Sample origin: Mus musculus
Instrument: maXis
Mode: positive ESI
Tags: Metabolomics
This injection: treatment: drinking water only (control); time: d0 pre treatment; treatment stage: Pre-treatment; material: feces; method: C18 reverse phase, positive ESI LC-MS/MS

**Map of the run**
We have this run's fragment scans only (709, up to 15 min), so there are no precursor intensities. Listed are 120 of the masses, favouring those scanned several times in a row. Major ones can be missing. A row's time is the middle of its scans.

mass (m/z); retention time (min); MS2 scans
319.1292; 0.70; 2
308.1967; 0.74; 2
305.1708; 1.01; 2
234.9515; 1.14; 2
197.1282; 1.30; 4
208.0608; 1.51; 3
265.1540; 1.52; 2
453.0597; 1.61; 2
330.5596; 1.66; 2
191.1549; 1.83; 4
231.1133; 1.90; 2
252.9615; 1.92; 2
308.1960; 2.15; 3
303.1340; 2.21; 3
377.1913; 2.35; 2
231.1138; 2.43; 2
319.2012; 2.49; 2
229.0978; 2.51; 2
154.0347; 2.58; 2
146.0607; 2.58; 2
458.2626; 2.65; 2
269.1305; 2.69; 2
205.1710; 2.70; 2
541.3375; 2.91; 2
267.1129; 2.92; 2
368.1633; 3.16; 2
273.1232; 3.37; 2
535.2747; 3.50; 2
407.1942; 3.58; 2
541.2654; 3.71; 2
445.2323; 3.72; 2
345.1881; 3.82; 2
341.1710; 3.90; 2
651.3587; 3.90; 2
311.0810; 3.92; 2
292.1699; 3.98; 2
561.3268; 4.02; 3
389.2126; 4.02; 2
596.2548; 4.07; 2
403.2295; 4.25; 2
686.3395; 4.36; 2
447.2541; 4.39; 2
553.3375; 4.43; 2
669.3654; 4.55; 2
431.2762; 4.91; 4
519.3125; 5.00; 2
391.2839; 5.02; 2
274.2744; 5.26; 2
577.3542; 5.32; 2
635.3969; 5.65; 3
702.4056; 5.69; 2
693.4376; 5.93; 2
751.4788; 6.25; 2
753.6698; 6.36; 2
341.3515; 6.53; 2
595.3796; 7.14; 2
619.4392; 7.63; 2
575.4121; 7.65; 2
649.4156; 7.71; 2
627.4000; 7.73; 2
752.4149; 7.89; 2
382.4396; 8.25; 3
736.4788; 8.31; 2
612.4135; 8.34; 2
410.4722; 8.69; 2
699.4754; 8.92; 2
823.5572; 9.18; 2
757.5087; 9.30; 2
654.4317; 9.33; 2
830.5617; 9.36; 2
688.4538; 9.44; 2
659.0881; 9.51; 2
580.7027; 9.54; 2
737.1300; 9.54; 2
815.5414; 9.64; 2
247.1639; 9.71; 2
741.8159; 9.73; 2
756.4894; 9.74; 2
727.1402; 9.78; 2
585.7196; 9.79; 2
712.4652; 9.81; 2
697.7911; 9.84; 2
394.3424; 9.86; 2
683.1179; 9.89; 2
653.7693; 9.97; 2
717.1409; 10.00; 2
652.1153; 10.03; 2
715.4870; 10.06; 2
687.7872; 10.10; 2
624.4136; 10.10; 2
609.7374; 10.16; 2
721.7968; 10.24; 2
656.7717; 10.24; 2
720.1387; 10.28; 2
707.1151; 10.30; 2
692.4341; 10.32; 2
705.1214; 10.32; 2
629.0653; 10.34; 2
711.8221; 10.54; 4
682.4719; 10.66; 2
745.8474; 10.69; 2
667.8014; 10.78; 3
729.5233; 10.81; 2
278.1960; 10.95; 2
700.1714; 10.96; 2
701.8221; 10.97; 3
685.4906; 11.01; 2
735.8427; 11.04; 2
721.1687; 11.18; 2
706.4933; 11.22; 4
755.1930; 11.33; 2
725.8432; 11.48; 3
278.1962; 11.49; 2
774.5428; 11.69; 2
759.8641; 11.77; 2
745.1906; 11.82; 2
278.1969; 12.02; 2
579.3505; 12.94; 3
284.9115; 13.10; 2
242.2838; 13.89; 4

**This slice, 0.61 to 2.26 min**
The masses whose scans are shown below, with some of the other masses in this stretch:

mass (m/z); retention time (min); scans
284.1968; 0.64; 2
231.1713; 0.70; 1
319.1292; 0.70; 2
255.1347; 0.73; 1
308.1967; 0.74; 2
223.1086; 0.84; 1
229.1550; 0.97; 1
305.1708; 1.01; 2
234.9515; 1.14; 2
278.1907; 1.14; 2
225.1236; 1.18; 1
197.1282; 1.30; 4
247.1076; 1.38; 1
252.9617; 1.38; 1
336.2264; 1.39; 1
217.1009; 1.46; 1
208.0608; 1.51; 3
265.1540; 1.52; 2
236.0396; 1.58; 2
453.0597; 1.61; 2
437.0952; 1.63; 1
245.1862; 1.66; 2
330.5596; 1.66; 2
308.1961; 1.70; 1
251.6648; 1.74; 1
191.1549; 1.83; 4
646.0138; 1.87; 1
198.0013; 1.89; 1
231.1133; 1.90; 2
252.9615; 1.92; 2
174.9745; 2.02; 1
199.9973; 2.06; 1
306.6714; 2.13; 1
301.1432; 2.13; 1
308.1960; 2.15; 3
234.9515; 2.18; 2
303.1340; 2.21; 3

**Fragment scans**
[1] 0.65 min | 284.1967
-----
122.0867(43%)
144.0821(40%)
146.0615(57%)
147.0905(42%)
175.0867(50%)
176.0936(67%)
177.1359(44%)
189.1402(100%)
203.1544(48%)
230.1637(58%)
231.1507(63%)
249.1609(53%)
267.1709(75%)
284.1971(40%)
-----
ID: The ion is C14H26N3O3+. This scan alone may not settle the call.

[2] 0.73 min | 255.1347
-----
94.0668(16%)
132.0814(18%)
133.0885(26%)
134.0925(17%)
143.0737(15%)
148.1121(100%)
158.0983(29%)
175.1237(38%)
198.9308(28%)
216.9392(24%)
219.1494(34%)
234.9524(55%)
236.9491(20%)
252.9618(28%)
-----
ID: The ion is C12H19N2O4+. This scan alone may not settle the call. Some main peaks are unassigned, so the spectrum may be mixed.

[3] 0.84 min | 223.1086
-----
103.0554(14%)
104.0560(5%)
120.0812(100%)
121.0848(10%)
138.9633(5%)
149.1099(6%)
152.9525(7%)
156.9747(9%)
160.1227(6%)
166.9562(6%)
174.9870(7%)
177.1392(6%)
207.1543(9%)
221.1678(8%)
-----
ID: C11H15N2O3+; most likely C11H14N2O3 as [M+H]+. No structure assigned. This scan alone may not settle the call. (p = 0.86).
Assigned peaks:
  120.0812: C8H10N+
  103.0554: C8H7+

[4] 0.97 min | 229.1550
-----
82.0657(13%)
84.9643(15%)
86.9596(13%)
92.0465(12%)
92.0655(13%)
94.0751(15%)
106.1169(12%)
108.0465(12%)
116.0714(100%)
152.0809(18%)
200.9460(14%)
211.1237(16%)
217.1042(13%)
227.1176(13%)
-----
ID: The ion is C11H21N2O3+. This scan alone may not settle the call. Some main peaks are unassigned, so the spectrum may be mixed.

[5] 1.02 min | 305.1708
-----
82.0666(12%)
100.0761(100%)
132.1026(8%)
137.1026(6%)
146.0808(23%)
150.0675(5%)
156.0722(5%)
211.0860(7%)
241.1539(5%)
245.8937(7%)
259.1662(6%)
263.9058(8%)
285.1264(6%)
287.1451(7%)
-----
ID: Ion formula probably C13H25N2O6+. (p = 0.51).
Assigned peaks:
  259.1662: C12H23N2O4+
  146.0808: C6H12NO3+
  132.1026: C6H14NO2+
  100.0761: C5H10NO+

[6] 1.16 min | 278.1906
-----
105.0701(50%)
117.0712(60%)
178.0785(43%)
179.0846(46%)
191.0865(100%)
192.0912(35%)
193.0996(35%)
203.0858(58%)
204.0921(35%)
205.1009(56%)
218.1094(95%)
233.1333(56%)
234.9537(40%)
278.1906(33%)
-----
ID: The ion is C20H24N+. This scan alone may not settle the call. (p = 0.98).
Assigned peaks:
  278.1906: C20H24N+ precursor
  233.1333: C18H17+
  218.1094: C17H14+•
  205.1009: C16H13+
  191.0865: C15H11+
  178.0785: C14H10+•
  117.0712: C9H9+
  105.0701: C8H9+

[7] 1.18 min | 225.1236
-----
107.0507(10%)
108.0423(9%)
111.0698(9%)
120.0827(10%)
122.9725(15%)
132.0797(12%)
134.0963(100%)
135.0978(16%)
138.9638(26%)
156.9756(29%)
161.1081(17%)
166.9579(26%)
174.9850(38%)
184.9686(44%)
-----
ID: Ion formula probably C11H17N2O3+. Some main peaks are unassigned, so the spectrum may be mixed.

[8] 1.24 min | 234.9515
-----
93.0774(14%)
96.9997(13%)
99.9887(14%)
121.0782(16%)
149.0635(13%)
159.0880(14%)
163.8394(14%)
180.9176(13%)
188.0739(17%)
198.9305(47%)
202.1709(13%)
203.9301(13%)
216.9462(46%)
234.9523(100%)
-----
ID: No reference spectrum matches. Formula: undetermined. Losses from the precursor: 2 H2O to 198.9305.

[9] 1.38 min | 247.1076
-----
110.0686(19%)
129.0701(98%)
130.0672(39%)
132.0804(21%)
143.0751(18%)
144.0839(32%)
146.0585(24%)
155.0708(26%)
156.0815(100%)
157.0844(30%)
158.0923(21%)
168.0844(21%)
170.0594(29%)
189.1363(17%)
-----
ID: The ion is C13H15N2O3+.

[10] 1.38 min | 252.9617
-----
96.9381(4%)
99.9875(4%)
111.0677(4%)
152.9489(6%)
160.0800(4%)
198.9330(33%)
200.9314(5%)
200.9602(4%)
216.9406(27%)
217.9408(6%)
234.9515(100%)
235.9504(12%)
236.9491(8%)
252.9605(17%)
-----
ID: Reads as inorganic or metal-containing ion. (p = 0.80)

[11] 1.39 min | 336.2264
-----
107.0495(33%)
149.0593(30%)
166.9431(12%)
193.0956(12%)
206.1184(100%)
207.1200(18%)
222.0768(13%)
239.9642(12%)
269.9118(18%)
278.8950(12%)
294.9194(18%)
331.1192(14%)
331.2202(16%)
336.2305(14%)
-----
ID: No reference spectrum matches. Formula: undetermined. By mass alone: 107.0495 C7H7O+.

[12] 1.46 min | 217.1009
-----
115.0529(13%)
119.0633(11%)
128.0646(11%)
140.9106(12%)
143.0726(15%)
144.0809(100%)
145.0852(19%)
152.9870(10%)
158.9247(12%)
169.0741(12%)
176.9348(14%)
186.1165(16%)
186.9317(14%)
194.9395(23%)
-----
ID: Ion formula probably C9H17N2O2S+. This spectrum alone may not be enough to confirm it. Some main peaks are unassigned, so the spectrum may be mixed.

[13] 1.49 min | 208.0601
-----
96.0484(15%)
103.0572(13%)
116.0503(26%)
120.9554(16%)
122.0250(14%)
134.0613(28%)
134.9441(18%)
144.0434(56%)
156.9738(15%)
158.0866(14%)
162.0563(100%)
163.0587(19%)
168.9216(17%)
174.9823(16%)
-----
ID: The ion is C10H10NO4+. This scan alone may not settle the call.

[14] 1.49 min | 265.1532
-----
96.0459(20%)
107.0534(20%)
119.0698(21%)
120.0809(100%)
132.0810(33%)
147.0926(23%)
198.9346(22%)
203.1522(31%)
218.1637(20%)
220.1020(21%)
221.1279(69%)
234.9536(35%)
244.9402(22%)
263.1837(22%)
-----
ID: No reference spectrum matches. Formula: undetermined. By mass alone: 132.0810 C9H10N+, 120.0809 C8H10N+. Commonly read as 120.0809 (phenylalanine immonium), though other structures fit.

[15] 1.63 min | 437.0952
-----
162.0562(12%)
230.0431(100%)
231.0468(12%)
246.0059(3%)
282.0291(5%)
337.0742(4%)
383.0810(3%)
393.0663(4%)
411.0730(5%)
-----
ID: Ion formula probably C20H18N2NaO8+. (p = 0.87).
Assigned peaks:
  230.0431: C10H9NNaO4+
  162.0562: C9H8NO2+

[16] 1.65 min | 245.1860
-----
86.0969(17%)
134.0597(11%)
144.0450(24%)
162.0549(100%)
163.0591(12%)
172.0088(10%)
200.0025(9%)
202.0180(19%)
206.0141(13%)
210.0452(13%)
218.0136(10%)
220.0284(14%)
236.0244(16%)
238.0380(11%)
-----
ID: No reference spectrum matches. Formula: undetermined. By mass alone: 86.0969 C5H12N+. Commonly read as 86.0969 (leucine or isoleucine immonium), though other structures fit.

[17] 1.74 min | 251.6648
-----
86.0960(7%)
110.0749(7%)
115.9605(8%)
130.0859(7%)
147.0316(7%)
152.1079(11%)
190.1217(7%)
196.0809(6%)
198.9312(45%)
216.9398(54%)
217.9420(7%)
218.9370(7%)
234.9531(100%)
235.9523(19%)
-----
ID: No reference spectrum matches. Formula: undetermined.

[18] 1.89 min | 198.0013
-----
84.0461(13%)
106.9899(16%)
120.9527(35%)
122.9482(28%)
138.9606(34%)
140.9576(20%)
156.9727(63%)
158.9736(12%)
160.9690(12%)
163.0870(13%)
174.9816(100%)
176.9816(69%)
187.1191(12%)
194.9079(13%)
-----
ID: Reads as inorganic or metal-containing ion. This scan alone may not settle the call. (p = 0.77)

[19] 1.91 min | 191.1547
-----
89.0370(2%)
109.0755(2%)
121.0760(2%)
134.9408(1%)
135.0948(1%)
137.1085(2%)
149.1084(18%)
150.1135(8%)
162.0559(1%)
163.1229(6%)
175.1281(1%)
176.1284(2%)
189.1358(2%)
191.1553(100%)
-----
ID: Ion formula probably C12H19N2+. (p = 0.57).
Assigned peaks:
  191.1553: C12H19N2+ precursor
  163.1229: C10H15N2+
  149.1084: C9H13N2+
  137.1085: C8H13N2+
  121.0760: C7H9N2+
  109.0755: C6H9N2+

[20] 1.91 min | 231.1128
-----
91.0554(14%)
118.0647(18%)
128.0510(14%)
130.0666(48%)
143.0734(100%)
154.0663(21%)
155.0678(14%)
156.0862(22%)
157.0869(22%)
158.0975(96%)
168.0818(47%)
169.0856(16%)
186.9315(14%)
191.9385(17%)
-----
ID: C13H15N2O2+; most likely C13H14N2O2 as [M+H]+. No structure assigned. (p = 0.79).
Assigned peaks:
  168.0818: C12H10N+
  158.0975: C11H12N+
  154.0663: C11H8N+
  143.0734: C10H9N+•
  118.0647: C8H8N+
  91.0554: C7H7+
Structure candidates for C13H14N2O2 [M+H]+, most likely first:
  19% N-[2-(2-methyl-1H-indol-3-yl)ethyl]-2-oxoacetamide, Cc1[nH]c2ccccc2c1CCNC(=O)C=O
  10% Tetrahydroharman-3-carboxylic acid, CC1NC(C(=O)O)Cc2c1[nH]c1ccccc21
  71% none of these

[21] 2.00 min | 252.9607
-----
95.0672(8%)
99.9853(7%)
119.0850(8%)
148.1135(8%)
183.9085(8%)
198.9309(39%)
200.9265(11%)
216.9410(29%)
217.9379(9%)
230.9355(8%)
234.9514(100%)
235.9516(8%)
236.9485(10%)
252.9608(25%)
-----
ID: Reads as inorganic or metal-containing ion. This scan alone may not settle the call. (p = 0.78)

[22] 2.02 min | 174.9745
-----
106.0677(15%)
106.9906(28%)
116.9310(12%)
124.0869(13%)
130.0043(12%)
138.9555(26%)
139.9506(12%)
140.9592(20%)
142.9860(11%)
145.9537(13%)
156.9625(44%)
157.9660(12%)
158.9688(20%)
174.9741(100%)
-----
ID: Reads as inorganic or metal-containing ion. (p = 0.65)

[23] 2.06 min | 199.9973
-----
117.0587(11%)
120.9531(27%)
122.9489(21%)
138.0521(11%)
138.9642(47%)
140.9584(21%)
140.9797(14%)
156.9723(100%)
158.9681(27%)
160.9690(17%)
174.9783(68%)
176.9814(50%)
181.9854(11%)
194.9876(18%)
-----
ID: Reads as inorganic or metal-containing ion. (p = 0.65)

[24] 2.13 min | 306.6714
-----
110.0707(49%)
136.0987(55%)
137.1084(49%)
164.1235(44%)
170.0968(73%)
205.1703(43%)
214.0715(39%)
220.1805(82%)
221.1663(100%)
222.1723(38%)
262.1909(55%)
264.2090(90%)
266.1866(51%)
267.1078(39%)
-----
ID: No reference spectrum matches. Formula: undetermined.

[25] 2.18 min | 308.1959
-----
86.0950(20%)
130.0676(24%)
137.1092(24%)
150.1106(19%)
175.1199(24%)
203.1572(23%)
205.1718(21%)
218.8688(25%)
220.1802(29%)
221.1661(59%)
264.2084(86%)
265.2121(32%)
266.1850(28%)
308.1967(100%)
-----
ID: Ion formula probably C16H26N3O3+. This scan alone may not settle the call.

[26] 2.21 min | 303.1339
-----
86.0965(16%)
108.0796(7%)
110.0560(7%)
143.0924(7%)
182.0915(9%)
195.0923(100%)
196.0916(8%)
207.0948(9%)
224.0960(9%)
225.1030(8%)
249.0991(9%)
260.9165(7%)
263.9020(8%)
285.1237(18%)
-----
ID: C16H19N2O4+; most likely C16H18N2O4 as [M+H]+. No structure assigned. (p = 0.72).
Assigned peaks:
  285.1237: C16H17N2O3+
  225.1030: C14H13N2O+
  195.0923: C13H11N2+
  86.0965: C5H12N+
Structure candidates for C16H18N2O4 [M+H]+, most likely first:
  22% Aspergillspin B, OCC(O)C(O)CC(O)c1nccc2c1[nH]c1ccccc12
  3% COC(=O)C1C(c2ccccc2)c2c([nH][nH]c2=O)CC1(C)O
  3% CC(O)C(=O)Nc1c2c(nc3ccccc13)CC(O)CC2O (in silico)
  72% none of these

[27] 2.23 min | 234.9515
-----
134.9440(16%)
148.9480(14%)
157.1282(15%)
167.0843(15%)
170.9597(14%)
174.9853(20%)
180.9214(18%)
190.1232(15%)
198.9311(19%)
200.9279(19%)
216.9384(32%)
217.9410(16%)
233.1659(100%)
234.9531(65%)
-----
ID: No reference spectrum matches. Formula: undetermined. Losses from the precursor: 2 H2O to 198.9311.

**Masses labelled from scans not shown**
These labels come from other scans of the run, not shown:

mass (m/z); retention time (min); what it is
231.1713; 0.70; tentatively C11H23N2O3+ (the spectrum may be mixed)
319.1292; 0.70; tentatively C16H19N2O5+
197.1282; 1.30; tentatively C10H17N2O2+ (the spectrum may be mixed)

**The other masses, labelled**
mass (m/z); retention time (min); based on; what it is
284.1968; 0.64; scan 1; probably C14H26N3O3+
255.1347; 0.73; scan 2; probably C12H19N2O4+ (the spectrum may be mixed)
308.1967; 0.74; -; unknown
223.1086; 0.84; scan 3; probably C11H14N2O3 [M+H]+
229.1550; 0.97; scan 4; probably C11H21N2O3+ (the spectrum may be mixed)
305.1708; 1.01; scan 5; tentatively C13H25N2O6+
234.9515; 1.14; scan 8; unknown
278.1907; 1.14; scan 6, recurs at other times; probably C20H24N+ (perhaps background, or a peak's tail)
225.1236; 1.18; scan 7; tentatively C11H17N2O3+ (the spectrum may be mixed)
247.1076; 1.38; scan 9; probably C13H15N2O3+
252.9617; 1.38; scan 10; probably an inorganic or metal-containing ion
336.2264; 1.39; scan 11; unknown
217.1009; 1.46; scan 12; tentatively C9H17N2O2S+ (the spectrum may be mixed)
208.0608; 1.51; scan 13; probably C10H10NO4+
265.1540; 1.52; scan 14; unknown
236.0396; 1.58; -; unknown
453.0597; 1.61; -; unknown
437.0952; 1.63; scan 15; tentatively C20H18N2NaO8+
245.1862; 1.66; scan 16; unknown
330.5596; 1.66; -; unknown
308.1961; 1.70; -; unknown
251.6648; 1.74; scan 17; unknown
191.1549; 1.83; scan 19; tentatively C12H19N2+
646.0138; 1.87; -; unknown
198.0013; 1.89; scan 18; probably an inorganic or metal-containing ion
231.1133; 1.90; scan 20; probably C13H14N2O2 [M+H]+
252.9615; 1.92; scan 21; probably an inorganic or metal-containing ion
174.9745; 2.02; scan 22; probably an inorganic or metal-containing ion
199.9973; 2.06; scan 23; probably an inorganic or metal-containing ion
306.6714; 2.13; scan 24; unknown
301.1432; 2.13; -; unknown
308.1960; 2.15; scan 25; tentatively C16H26N3O3+
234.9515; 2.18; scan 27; unknown
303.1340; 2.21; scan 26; probably C16H18N2O4 [M+H]+